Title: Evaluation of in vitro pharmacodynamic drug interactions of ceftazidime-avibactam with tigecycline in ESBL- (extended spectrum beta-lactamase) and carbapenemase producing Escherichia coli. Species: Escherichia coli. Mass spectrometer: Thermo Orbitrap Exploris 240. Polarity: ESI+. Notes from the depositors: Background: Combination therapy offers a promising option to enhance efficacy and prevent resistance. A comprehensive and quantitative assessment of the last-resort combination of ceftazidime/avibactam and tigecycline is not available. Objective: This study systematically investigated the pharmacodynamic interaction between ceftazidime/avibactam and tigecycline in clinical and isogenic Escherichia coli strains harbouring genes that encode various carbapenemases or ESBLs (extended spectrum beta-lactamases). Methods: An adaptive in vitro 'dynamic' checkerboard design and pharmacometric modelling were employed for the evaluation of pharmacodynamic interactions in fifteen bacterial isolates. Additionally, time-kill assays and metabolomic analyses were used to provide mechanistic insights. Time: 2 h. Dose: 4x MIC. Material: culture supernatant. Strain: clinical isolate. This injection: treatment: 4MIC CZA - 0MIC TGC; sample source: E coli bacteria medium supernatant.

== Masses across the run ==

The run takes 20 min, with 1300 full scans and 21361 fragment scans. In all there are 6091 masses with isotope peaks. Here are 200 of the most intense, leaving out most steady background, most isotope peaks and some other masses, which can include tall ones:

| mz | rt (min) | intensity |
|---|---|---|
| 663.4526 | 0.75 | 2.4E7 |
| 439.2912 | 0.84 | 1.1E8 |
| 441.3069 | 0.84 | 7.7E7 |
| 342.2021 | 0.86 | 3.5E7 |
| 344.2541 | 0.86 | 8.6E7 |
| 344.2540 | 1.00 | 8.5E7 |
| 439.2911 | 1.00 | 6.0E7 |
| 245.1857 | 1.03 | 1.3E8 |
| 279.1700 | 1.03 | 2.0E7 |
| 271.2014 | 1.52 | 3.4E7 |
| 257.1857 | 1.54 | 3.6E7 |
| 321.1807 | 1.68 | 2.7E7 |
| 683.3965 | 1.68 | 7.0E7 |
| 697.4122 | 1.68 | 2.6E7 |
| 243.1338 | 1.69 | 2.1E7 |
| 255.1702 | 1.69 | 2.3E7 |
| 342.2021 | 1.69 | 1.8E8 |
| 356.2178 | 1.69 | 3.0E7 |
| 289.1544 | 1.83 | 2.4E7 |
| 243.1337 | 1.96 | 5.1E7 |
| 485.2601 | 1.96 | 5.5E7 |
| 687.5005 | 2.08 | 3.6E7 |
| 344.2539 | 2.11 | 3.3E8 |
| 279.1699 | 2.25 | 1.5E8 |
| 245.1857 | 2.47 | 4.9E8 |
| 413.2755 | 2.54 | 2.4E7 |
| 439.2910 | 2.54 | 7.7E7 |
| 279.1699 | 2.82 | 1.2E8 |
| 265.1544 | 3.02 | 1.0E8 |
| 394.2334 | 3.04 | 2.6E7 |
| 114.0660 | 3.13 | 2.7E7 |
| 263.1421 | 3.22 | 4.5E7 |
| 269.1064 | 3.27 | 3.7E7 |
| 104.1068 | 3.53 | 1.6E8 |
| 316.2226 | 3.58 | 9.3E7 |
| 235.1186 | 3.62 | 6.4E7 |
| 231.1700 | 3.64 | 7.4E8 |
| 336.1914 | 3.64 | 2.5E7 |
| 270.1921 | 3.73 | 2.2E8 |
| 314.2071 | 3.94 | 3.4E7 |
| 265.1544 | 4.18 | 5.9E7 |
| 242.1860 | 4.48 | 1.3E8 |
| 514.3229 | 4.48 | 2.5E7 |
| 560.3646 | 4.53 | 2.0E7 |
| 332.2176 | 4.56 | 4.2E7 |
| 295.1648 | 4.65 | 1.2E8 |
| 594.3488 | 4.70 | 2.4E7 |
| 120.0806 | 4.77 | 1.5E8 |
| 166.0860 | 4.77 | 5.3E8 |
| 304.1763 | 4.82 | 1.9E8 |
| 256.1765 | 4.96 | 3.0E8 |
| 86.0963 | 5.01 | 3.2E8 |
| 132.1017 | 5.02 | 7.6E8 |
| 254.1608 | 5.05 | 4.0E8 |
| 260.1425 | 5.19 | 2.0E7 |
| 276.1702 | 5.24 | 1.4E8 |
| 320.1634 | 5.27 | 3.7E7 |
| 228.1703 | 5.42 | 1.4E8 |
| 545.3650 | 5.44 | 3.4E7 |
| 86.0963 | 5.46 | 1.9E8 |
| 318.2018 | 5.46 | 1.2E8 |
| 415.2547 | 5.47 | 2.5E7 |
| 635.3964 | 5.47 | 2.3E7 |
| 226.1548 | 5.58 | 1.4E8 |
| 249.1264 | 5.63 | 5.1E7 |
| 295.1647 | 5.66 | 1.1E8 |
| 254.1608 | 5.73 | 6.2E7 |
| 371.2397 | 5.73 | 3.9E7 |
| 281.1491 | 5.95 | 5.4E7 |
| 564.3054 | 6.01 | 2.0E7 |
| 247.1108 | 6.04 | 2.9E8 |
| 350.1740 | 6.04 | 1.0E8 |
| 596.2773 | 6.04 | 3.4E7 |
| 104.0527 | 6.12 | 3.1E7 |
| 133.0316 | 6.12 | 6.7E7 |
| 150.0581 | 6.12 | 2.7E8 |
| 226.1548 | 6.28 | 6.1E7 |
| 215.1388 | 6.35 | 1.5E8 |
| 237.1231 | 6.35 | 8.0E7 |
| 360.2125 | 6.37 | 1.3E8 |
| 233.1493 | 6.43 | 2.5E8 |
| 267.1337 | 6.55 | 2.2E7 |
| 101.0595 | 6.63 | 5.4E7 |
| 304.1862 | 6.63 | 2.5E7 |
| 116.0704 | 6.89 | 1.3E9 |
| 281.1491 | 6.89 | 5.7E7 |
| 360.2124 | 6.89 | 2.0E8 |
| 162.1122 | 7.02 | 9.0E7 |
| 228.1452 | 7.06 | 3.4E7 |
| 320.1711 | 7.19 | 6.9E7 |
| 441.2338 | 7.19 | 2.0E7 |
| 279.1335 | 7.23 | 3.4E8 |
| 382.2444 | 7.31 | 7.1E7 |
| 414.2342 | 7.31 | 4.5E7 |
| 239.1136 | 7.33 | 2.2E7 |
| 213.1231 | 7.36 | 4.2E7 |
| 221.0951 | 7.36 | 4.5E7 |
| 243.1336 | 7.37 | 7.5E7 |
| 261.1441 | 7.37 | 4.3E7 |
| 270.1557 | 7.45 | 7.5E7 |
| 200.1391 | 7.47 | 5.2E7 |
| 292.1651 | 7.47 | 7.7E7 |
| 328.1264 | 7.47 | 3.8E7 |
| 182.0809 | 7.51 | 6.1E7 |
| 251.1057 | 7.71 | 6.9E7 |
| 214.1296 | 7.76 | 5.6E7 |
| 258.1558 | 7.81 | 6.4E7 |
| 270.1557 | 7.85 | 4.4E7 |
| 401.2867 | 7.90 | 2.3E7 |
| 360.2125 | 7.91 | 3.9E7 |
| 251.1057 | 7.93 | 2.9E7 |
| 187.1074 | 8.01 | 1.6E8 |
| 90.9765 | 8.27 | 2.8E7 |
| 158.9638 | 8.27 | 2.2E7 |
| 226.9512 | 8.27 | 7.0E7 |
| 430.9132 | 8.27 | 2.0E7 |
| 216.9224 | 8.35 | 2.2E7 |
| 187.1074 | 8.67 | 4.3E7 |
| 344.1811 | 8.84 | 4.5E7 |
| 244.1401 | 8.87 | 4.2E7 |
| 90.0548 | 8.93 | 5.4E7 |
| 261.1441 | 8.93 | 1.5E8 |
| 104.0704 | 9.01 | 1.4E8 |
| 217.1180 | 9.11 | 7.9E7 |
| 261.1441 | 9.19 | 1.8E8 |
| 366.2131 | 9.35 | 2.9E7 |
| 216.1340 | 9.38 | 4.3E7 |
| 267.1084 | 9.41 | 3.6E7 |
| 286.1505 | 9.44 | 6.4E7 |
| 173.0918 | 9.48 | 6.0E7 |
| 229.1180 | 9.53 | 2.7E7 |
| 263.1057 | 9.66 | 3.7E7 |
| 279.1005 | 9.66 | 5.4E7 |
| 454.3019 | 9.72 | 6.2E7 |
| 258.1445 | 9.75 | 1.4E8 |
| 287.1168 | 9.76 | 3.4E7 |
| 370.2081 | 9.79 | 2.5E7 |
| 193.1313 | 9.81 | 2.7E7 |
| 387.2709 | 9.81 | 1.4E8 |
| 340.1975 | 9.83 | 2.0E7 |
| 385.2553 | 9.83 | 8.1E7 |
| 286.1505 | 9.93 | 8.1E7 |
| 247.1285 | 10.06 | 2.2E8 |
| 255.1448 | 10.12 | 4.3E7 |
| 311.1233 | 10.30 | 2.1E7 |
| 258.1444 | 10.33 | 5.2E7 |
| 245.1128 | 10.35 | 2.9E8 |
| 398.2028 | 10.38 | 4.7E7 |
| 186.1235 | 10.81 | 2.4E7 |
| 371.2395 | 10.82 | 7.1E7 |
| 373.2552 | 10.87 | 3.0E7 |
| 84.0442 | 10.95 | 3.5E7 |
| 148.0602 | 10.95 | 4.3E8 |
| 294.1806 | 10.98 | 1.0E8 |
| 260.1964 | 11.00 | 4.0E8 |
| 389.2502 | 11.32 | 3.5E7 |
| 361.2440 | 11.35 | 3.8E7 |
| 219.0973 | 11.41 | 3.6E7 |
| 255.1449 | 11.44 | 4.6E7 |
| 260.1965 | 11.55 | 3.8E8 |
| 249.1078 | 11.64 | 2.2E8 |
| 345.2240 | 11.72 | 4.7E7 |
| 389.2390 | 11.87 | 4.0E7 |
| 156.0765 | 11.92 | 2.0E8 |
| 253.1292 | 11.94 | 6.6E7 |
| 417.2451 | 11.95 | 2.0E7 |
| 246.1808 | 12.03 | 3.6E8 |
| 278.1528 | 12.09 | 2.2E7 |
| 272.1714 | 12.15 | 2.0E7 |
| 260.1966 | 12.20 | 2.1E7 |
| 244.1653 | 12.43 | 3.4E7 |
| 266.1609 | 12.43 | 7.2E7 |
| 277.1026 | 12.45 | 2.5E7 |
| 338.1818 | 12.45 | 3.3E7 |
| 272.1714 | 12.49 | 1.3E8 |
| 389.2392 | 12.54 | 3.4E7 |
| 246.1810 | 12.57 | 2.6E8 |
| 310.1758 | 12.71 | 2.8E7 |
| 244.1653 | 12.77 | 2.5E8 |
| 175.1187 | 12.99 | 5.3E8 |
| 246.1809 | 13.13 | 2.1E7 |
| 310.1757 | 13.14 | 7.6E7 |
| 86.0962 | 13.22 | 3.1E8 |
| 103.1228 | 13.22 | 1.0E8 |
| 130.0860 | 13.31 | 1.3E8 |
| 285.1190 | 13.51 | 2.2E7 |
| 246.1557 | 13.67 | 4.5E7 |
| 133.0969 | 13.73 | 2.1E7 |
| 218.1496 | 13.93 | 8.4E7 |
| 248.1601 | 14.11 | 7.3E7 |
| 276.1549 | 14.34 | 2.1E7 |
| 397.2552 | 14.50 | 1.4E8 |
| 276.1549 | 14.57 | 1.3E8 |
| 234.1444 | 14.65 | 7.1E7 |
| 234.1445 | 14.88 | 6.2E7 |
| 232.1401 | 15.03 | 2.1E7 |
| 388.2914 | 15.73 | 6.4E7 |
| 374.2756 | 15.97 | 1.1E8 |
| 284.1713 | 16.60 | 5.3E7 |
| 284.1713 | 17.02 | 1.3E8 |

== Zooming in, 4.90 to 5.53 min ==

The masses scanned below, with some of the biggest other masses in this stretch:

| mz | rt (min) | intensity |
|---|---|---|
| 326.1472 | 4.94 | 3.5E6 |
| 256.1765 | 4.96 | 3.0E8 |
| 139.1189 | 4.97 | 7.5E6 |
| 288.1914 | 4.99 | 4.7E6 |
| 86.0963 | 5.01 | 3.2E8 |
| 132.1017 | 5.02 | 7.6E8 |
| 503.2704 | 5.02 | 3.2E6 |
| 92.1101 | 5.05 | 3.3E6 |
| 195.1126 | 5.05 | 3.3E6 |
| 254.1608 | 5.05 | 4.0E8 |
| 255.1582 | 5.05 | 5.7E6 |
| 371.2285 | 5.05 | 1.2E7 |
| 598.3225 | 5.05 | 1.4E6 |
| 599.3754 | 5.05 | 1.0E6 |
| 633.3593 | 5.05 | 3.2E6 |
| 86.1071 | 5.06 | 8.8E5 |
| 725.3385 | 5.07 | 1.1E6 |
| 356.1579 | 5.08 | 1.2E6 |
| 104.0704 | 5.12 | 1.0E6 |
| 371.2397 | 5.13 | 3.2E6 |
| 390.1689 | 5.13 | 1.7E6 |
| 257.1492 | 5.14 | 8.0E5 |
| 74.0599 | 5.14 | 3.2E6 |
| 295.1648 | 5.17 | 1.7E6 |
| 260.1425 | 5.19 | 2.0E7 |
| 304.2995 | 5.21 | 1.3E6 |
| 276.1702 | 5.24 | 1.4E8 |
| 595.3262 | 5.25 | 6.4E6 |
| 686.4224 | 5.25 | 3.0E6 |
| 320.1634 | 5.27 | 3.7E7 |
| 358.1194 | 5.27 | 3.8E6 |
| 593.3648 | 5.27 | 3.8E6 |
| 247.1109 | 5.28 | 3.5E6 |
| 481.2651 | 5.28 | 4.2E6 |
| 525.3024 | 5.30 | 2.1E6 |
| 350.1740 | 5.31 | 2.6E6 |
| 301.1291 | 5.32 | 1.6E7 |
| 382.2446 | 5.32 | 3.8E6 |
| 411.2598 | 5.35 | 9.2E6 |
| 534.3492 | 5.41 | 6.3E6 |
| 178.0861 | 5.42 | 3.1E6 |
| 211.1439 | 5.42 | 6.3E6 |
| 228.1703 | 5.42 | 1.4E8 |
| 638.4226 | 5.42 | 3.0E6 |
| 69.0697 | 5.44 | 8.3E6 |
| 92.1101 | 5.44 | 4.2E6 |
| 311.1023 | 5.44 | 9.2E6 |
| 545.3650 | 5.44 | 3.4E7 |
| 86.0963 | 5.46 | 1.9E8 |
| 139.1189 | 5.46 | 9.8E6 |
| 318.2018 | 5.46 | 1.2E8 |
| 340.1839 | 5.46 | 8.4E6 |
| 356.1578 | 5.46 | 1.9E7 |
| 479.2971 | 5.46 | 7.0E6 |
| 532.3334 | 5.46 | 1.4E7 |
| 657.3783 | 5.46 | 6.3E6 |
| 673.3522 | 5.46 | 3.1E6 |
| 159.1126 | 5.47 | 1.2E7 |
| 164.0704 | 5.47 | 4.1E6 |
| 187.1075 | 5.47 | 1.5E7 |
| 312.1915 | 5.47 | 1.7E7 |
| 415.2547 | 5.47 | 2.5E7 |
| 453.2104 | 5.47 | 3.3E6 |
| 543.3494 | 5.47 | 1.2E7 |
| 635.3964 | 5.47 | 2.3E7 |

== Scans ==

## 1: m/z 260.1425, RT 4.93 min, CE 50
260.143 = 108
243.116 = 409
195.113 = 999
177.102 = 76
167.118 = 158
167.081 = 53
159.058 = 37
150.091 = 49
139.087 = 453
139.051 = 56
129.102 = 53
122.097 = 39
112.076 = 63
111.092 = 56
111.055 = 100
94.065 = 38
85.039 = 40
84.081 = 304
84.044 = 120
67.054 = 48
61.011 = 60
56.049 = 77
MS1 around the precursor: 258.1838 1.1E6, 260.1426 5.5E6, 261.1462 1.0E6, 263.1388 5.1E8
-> Ion C11H22N3O2S+, likely [M+H]+ of C11H21N3O2S; structure open.
Fragment ions:
- 56.049 C3H6N+
- 61.011 C2H5S+
- 67.054 C5H7+
- 84.044 C4H6NO+
- 84.081 C5H10N+
- 85.039 C3H5N2O+
- 111.055 C5H7N2O+
- 111.092 C6H11N2+
- 112.076 C6H10NO+
- 129.102 C6H13N2O+
- 139.051 C6H7N2O2+
- 139.087 C7H11N2O+
- 150.091 C9H12NO+
- 167.081 C8H11N2O2+
- 167.118 C9H15N2O+ (loss of C2H7NOS)
- 177.102 C10H13N2O+
- 195.113 C10H15N2O2+
- 243.116 C11H19N2O2S+ (loss of NH3)
- 260.143 C11H22N3O2S+ precursor

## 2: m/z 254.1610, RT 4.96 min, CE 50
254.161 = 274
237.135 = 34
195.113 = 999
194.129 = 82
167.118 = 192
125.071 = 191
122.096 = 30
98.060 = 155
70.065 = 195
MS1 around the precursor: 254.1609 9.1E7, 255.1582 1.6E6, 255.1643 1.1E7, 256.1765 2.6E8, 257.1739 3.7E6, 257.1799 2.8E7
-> Tentatively Verpacamide A, NC(N)=NCCCC1NC(=O)C2CCCN2C1=O or a related isomer (C11H19N5O2, [M+H]+). Likely class: Carboxylic acids and derivatives.
Fragment ions:
- 70.065 C4H8N+
- 98.060 C5H8NO+
- 125.071 C6H9N2O+
- 167.118 C9H15N2O+ (loss of C2H5N3O)
- 194.129 C10H16N3O+ (loss of CH4N2O)
- 195.113 C10H15N2O2+ (loss of CH5N3)
- 254.161 C11H20N5O2+ precursor

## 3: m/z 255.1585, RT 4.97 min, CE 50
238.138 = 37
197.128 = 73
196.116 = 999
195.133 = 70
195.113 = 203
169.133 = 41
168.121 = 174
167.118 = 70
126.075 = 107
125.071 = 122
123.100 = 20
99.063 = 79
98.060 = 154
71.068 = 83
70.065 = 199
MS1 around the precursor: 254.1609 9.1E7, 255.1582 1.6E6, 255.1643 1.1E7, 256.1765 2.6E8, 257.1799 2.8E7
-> Small ions: 70.065 C4H8N+. No confident formula. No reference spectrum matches. The spectrum may be mixed.

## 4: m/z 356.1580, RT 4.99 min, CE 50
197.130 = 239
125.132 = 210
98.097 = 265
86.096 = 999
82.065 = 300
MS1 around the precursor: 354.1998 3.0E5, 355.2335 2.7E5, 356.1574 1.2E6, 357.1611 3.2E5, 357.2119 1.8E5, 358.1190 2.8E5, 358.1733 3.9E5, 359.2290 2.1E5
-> Tentatively Pro-Phe-Ala, CC(NC(=O)C(Cc1ccccc1)NC(=O)C1CCCN1)C(=O)O or a related isomer (C17H23N3O4, [M+Na]+). Another ion of the same compound would help confirm this.
Fragment ions:
- 82.065 C5H8N+
- 86.096 C5H12N+
- 98.097 C6H12N+
- 125.132 C9H17+

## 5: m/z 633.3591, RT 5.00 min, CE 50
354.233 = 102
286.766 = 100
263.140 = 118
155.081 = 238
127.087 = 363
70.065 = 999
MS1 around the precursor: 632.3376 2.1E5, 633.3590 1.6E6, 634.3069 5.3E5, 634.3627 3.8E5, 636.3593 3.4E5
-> Ion C31H49N6O8+, likely [M+H]+ of C31H48N6O8; structure open. Likely class: Polypeptides.
Fragment ions:
- 70.065 C4H8N+
- 127.087 C6H11N2O+
- 155.081 C7H11N2O2+
- 354.233 C13H32N5O6+

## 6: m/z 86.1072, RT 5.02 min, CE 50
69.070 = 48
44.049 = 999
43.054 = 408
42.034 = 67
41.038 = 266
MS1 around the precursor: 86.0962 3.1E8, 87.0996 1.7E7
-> Small ions: 43.054 C3H7+. No confident formula. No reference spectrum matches. The spectrum may be mixed.

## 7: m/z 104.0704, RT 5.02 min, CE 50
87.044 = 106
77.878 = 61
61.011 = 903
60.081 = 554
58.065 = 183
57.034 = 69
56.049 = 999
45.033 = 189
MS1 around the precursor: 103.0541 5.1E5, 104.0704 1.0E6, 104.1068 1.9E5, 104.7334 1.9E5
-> Ion C4H10NO2+, likely [M+H]+ of C4H9NO2; structure open.
Ranked candidates for C4H9NO2 [M+H]+:
- (3-aminooxetan-3-yl)methanol, NC1(CO)COC1 (0.11)
- not listed (0.89)
Fragment ions:
- 45.033 C2H5O+ (loss of C2H5NO)
- 56.049 C3H6N+ (loss of CH4O2)
- 57.034 C3H5O+ (loss of CH5NO)
- 58.065 C3H8N+ (loss of CH2O2)
- 60.081 C3H10N+ (loss of CO2)
- 87.044 C4H7O2+ (loss of NH3)

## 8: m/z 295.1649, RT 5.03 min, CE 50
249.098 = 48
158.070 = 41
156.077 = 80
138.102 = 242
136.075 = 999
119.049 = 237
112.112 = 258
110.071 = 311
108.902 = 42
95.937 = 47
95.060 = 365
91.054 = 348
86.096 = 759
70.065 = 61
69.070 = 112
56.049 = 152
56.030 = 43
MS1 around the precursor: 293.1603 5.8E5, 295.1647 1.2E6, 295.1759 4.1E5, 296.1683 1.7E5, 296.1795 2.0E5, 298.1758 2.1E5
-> Tentatively H-Tyr-Ile-OH, CCC(C)C(NC(=O)C(N)Cc1ccc(O)cc1)C(=O)O or a related isomer (C15H22N2O4, [M+H]+). Likely class: Carboxylic acids and derivatives.
Ranked candidates for C15H22N2O4 [M+H]+:
- H-Tyr-Ile-OH, CCC(C)C(NC(=O)C(N)Cc1ccc(O)cc1)C(=O)O (0.25)
- H-Tyr-Leu-OH, CC(C)CC(NC(=O)C(N)Cc1ccc(O)cc1)C(=O)O (0.07)
- not listed (0.68)
Fragment ions:
- 56.049 C3H6N+
- 69.070 C5H9+
- 70.065 C4H8N+
- 86.096 C5H12N+
- 91.054 C7H7+
- 95.060 C5H7N2+
- 112.112 C7H14N+
- 119.049 C8H7O+
- 136.075 C8H10NO+

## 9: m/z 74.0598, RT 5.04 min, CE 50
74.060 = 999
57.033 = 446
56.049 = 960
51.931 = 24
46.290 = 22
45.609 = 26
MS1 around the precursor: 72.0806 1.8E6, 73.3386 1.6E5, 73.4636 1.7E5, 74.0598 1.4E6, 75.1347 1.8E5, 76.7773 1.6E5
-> Ion C3H8NO+, likely [M+H]+ of C3H7NO; structure open.
Ranked candidates for C3H7NO [M+H]+:
- Aminoacetone, CC(=O)CN (0.37)
- Propanamide, CCC(N)=O (0.08)
- not listed (0.55)
Fragment ions:
- 56.049 C3H6N+ (loss of H2O)
- 57.033 C3H5O+ (loss of NH3)
- 74.060 C3H8NO+ precursor

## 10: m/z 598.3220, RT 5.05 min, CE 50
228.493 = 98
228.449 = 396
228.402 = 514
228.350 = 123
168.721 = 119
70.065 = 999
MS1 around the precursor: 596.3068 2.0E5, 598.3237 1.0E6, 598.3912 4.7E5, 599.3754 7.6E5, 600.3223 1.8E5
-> Tentative composition C29H45N5NaO7+. Another ion of the same compound would help confirm this. Some main peaks are unassigned, so the spectrum may be mixed.

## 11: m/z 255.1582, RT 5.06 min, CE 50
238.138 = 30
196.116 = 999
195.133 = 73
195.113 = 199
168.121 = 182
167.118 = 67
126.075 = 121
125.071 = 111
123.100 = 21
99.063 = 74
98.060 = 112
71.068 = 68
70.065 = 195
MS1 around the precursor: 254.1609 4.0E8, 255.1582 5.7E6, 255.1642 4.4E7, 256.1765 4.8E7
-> Small ions: 70.065 C4H8N+. No confident formula. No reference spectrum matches. The spectrum may be mixed.

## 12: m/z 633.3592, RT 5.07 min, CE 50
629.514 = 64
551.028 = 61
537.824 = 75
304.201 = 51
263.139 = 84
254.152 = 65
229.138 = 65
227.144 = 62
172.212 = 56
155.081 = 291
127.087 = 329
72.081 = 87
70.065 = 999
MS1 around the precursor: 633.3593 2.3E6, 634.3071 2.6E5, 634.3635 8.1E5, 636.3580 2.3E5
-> Ion C31H49N6O8+, likely [M+H]+ of C31H48N6O8; structure open. Likely class: Polypeptides.
Fragment ions:
- 70.065 C4H8N+
- 72.081 C4H10N+
- 127.087 C6H11N2O+
- 155.081 C7H11N2O2+
- 263.139 C14H19N2O3+

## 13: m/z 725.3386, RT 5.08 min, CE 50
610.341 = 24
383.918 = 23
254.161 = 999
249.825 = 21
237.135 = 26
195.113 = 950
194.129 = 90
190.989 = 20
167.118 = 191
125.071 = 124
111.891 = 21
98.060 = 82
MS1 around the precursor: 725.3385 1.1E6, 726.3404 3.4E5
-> Small ions: 167.118 C9H15N2O+, 125.071 C6H9N2O+, 98.060 C5H8NO+. No confident formula. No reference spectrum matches.

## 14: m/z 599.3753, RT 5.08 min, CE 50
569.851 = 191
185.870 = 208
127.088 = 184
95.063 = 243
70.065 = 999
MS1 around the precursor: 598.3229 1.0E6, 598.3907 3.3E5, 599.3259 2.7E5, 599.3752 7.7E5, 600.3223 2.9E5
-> Tentative composition C28H51N6O8+. A better scan would help confirm this.
Fragment ions:
- 70.065 C4H8N+

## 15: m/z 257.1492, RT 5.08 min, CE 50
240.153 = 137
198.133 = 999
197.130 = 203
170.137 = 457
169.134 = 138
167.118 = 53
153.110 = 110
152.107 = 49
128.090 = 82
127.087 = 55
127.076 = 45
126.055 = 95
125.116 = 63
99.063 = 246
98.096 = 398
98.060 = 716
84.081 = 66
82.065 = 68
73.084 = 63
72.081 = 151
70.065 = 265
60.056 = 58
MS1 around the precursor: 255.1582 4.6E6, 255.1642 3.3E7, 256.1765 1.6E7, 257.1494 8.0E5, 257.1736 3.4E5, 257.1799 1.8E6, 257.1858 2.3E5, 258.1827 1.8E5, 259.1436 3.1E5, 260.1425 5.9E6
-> The ion is C12H21N2O4+. A better scan would help confirm this. The spectrum may be mixed.

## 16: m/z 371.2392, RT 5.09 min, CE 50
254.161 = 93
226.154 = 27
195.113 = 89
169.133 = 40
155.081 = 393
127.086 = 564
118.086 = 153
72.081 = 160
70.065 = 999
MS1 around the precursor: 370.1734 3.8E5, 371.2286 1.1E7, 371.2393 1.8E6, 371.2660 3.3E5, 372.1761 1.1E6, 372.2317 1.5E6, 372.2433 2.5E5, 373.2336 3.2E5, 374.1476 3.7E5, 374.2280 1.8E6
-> Small ions: 155.081 C7H11N2O2+, 127.086 C6H11N2O+, 118.086 C5H12NO2+, 72.081 C4H10N+, 70.065 C4H8N+. Ranked ion formulas (unconfirmed): C16H31N6O4+, score 0.19. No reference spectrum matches. The spectrum may be mixed.

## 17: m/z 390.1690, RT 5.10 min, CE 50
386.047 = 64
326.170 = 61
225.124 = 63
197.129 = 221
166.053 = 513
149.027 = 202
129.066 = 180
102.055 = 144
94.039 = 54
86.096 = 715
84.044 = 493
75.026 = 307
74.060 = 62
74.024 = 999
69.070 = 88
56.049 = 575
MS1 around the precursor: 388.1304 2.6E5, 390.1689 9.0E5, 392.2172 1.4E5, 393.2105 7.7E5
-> Ion C16H28N3O6S+, likely [M+H]+ of C16H27N3O6S; structure open. Likely class: Polypeptides.
Ranked candidates for C16H27N3O6S [M+H]+:
- CCC(C)C(NC(=O)C1CCC(=O)N1)C(=O)NC(CCS(C)=O)C(=O)O (in silico) (0.11)
- CC(C)CC(NC(=O)C1CCC(=O)N1)C(=O)NC(CCS(C)=O)C(=O)O (in silico) (0.03)
- not listed (0.86)
Fragment ions:
- 56.049 C3H6N+
- 69.070 C5H9+
- 74.024 C2H4NO2+
- 74.060 C3H8NO+
- 84.044 C4H6NO+
- 86.096 C5H12N+
- 102.055 C4H8NO2+
- 129.066 C5H9N2O2+
- 149.027 C5H9O3S+
- 166.053 C5H12NO3S+
- 197.129 C10H17N2O2+
- 225.124 C11H17N2O3+

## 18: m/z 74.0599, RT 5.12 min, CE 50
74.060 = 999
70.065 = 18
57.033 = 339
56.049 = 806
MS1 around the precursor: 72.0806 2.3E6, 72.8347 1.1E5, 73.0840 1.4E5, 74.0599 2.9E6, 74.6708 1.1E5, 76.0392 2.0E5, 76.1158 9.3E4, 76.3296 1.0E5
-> Ion C3H8NO+, likely [M+H]+ of C3H7NO; structure open.
Ranked candidates for C3H7NO [M+H]+:
- Aminoacetone, CC(=O)CN (0.32)
- not listed (0.68)
Fragment ions:
- 56.049 C3H6N+ (loss of H2O)
- 57.033 C3H5O+ (loss of NH3)
- 74.060 C3H8NO+ precursor

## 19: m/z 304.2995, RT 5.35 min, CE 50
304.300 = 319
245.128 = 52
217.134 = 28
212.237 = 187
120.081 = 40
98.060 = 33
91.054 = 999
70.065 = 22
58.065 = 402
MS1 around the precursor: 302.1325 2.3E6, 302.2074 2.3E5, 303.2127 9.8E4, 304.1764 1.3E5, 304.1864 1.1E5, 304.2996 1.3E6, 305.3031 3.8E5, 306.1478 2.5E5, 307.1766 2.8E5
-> The ion is C21H38N+. Likely class: Benzene and substituted derivatives.
Fragment ions:
- 58.065 C3H8N+
- 91.054 C7H7+
- 120.081 C8H10N+
- 212.237 C14H30N+ (loss of C7H8)
- 304.300 C21H38N+ precursor

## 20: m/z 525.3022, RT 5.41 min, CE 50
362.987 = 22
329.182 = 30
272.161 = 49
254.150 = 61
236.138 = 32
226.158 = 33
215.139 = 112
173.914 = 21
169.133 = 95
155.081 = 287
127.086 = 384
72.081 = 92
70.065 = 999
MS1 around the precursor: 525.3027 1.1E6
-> The ion is C24H41N6O7+. Likely class: Polypeptides.
Fragment ions:
- 70.065 C4H8N+
- 72.081 C4H10N+
- 127.086 C6H11N2O+
- 155.081 C7H11N2O2+
- 169.133 C9H17N2O+
- 215.139 C10H19N2O3+
- 254.150 C12H20N3O3+

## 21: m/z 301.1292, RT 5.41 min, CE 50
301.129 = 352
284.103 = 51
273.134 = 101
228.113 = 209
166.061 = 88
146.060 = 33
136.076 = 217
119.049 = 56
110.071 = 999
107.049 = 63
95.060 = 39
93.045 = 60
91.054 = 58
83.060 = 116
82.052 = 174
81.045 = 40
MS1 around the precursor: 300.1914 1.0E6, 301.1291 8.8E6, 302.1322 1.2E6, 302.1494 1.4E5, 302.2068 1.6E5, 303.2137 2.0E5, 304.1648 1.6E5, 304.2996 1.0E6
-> Ion C15H17N4O3+, likely [M+H]+ of C15H16N4O3; structure open. Likely class: Carboxylic acids and derivatives.
Ranked candidates:
- O=C1NC(Cc2cnc[nH]2)C(=O)NC1Cc1ccc(O)cc1 as [M+H]+ (in silico) (0.19)
- YH dipeptide, NC(Cc1ccc(O)cc1)C(=O)NC(Cc1cnc[nH]1)C(=O)O as [M+H-H2O]+ (0.05)
- not listed (0.76)
Fragment ions:
- 81.045 C4H5N2+
- 83.060 C4H7N2+
- 91.054 C7H7+
- 93.045 C5H5N2+
- 107.049 C7H7O+
- 110.071 C5H8N3+
- 119.049 C8H7O+
- 136.076 C8H10NO+
- 166.061 C7H8N3O2+
- 228.113 C13H14N3O+ (loss of C2H3NO2)
- 273.134 C14H17N4O2+ (loss of CO)
- 284.103 C15H14N3O3+ (loss of NH3)
- 301.129 C15H17N4O3+ precursor

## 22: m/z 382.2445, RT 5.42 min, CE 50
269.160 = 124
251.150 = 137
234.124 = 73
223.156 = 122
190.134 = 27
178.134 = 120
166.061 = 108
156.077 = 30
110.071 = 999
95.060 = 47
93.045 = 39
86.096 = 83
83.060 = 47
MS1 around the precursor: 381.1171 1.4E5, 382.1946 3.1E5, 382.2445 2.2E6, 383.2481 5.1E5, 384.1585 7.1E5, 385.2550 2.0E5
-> Ion C18H32N5O4+, likely [M+H]+ of C18H31N5O4; structure open. Likely class: Polypeptides.
Ranked candidates for C18H31N5O4 [M+H]+:
- CC(C)CC(N)C(=O)NC(Cc1cnc[nH]1)C(=O)NC(CC(C)C)C(=O)O (0.15)
- CCC(C)C(NC(=O)C(Cc1cnc[nH]1)NC(=O)C(N)CC(C)C)C(=O)O (0.09)
- CCC(C)C(N)C(=O)NC(Cc1cnc[nH]1)C(=O)NC(CC(C)C)C(=O)O (0.05)
- CCC(C)C(N)C(=O)NC(Cc1cnc[nH]1)C(=O)NC(C(=O)O)C(C)CC (0.04)
- not listed (0.67)
Fragment ions:
- 83.060 C4H7N2+
- 86.096 C5H12N+
- 95.060 C5H7N2+
- 110.071 C5H8N3+
- 166.061 C7H8N3O2+
- 178.134 C10H16N3+
- 223.156 C11H19N4O+
- 234.124 C12H16N3O2+
- 251.150 C12H19N4O2+
- 269.160 C12H21N4O3+

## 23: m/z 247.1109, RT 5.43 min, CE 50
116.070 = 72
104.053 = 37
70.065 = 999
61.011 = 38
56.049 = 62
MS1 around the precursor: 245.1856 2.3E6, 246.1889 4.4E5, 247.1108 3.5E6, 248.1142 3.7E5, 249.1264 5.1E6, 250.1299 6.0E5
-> [M+H]+ of C10H18N2O3S; probably Methionylproline, CSCCC(N)C(=O)N1CCCC1C(=O)O or a near isomer. Likely class: Carboxylic acids and derivatives.
Fragment ions:
- 56.049 C3H6N+
- 70.065 C4H8N+
- 116.070 C5H10NO2+

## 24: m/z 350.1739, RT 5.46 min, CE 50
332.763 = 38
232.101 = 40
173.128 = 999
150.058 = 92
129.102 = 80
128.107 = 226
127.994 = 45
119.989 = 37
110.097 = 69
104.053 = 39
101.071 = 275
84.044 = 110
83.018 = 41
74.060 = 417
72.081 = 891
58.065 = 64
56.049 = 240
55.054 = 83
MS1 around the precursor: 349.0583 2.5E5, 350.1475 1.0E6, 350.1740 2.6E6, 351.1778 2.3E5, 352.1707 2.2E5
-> Tentatively Thr-Val-Met, CSCCC(NC(=O)C(NC(=O)C(N)C(C)O)C(C)C)C(=O)O or a related isomer (C14H27N3O5S, [M+H]+). Likely class: Carboxylic acids and derivatives.
Fragment ions:
- 55.054 C4H7+
- 56.049 C3H6N+
- 58.065 C3H8N+
- 72.081 C4H10N+
- 74.060 C3H8NO+
- 84.044 C4H6NO+
- 101.071 C4H9N2O+
- 110.097 C7H12N+
- 128.107 C7H14NO+
- 129.102 C6H13N2O+
- 150.058 C5H12NO2S+
- 173.128 C8H17N2O2+
- 232.101 C10H18NO3S+

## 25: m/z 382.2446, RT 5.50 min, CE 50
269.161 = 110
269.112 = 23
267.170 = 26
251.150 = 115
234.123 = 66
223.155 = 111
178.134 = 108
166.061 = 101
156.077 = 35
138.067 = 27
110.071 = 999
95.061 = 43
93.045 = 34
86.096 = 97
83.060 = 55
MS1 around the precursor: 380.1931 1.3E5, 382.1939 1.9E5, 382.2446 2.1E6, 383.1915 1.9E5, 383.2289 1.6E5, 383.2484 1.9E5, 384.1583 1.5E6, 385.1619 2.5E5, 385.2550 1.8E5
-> Ion C18H32N5O4+, likely [M+H]+ of C18H31N5O4; structure open. Likely class: Polypeptides.
Ranked candidates for C18H31N5O4 [M+H]+:
- CC(C)CC(N)C(=O)NC(Cc1cnc[nH]1)C(=O)NC(CC(C)C)C(=O)O (0.15)
- CCC(C)C(NC(=O)C(Cc1cnc[nH]1)NC(=O)C(N)CC(C)C)C(=O)O (0.09)
- CCC(C)C(N)C(=O)NC(Cc1cnc[nH]1)C(=O)NC(CC(C)C)C(=O)O (0.05)
- CCC(C)C(N)C(=O)NC(Cc1cnc[nH]1)C(=O)NC(C(=O)O)C(C)CC (0.04)
- not listed (0.67)
Fragment ions:
- 83.060 C4H7N2+
- 86.096 C5H12N+
- 95.061 C5H7N2+
- 110.071 C5H8N3+
- 166.061 C7H8N3O2+
- 178.134 C10H16N3+
- 223.155 C11H19N4O+
- 234.123 C12H16N3O2+
- 251.150 C12H19N4O2+
- 269.161 C12H21N4O3+

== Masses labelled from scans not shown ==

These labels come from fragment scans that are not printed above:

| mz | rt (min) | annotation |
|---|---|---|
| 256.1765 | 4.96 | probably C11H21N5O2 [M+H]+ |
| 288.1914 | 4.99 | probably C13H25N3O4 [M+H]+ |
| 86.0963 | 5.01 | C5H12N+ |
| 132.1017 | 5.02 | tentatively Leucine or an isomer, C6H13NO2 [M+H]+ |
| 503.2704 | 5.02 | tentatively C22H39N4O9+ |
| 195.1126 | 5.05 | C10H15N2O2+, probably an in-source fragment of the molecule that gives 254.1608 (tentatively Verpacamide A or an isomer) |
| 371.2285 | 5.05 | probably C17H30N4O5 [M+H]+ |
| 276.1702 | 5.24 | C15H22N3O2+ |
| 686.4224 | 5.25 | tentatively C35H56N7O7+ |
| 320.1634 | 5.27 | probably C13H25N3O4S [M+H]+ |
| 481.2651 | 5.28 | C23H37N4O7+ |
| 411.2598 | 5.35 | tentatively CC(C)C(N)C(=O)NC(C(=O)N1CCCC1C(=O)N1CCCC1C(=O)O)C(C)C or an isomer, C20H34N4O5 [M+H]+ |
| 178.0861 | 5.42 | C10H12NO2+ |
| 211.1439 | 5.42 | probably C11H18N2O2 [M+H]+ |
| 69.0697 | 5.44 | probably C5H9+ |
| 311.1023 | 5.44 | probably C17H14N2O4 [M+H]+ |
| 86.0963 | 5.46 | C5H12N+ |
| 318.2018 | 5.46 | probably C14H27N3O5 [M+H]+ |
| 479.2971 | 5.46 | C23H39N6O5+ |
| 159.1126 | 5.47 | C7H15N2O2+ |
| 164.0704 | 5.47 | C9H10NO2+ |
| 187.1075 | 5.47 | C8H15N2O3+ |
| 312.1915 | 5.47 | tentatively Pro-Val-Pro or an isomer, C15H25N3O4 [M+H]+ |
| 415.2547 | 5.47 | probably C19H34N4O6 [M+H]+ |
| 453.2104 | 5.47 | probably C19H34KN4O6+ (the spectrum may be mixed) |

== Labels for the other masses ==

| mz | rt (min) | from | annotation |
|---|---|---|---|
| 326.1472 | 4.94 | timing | probably [M+K]+ of the molecule that gives 288.1914 (C13H25N3O4) |
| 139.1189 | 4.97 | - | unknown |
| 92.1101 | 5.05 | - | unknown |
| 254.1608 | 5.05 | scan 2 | tentatively Verpacamide A or an isomer, C11H19N5O2 [M+H]+ |
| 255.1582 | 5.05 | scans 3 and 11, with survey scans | probably an isotope peak of 254.1608 |
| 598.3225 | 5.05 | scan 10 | tentatively C29H45N5NaO7+ (the spectrum may be mixed) |
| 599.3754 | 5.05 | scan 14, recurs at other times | tentatively C28H51N6O8+ (perhaps background, or a peak's tail) |
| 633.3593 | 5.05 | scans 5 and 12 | probably C31H48N6O8 [M+H]+ |
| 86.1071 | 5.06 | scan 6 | unknown |
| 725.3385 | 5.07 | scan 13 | unknown |
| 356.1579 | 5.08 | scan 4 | tentatively Pro-Phe-Ala or an isomer, C17H23N3O4 [M+Na]+ |
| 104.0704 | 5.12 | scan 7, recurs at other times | probably C4H9NO2 [M+H]+ (perhaps background, or a peak's tail) |
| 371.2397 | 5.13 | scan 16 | unknown |
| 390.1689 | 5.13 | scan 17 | probably C16H27N3O6S [M+H]+ |
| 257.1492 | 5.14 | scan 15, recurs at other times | probably C12H21N2O4+ (the spectrum may be mixed) (perhaps background, or a peak's tail) |
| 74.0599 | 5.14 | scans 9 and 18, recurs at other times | probably C3H7NO [M+H]+ (perhaps background, or a peak's tail) |
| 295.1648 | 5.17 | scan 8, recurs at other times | tentatively H-Tyr-Ile-OH or an isomer, C15H22N2O4 [M+H]+ (perhaps background, or a peak's tail) |
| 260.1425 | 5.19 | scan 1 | probably C11H21N3O2S [M+H]+ |
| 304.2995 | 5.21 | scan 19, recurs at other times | C21H38N+ (perhaps background, or a peak's tail) |
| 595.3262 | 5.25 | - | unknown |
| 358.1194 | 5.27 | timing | probably [M+K]+ of the molecule that gives 320.1634 (C13H25N3O4S) |
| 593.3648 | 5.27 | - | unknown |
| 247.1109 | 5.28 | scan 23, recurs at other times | likely Methionylproline or an isomer, C10H18N2O3S [M+H]+ (perhaps background, or a peak's tail) |
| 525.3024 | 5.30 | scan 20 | C24H41N6O7+ |
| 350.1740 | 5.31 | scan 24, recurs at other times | tentatively Thr-Val-Met or an isomer, C14H27N3O5S [M+H]+ (perhaps background, or a peak's tail) |
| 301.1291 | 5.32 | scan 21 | probably C15H16N4O3 [M+H]+ |
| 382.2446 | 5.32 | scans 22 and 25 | probably C18H31N5O4 [M+H]+ |
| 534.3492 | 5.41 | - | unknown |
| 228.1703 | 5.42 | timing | probably [M+NH4]+ of the molecule that gives 211.1439 (C11H18N2O2) |
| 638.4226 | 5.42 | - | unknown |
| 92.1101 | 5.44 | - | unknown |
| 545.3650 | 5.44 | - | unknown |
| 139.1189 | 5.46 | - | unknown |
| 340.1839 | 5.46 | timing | probably [M+Na]+ of the molecule that gives 318.2018 (C14H27N3O5) |
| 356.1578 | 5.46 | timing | probably [M+K]+ of the molecule that gives 318.2018 (C14H27N3O5) |
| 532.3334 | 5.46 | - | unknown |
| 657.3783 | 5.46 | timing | probably [2M+Na]+ of the molecule that gives 318.2018 (C14H27N3O5) |
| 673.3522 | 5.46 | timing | probably [2M+K]+ of the molecule that gives 318.2018 (C14H27N3O5) |
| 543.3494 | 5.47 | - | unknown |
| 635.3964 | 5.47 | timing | probably [2M+H]+ of the molecule that gives 318.2018 (C14H27N3O5) |

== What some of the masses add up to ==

- At 4.99 min, 2 masses probably come from one molecule, C13H25N3O4: 288.1914 [M+H]+ and 326.1472 [M+K]+.
- At 5.05 min, 2 masses probably come from one molecule, tentatively Verpacamide A or an isomer (C11H19N5O2): 254.1608 [M+H]+ and 195.1126 fragment.
- At 5.27 min, 2 masses probably come from one molecule, C13H25N3O4S: 320.1634 [M+H]+ and 358.1194 [M+K]+.
- At 5.42 min, 2 masses probably come from one molecule, C11H18N2O2: 211.1439 [M+H]+ and 228.1703 [M+NH4]+.
- At 5.46 min, 6 masses probably come from one molecule, C14H27N3O5: 318.2018 [M+H]+, 340.1839 [M+Na]+, 356.1578 [M+K]+, 635.3964 [2M+H]+, 657.3783 [2M+Na]+ and 673.3522 [2M+K]+.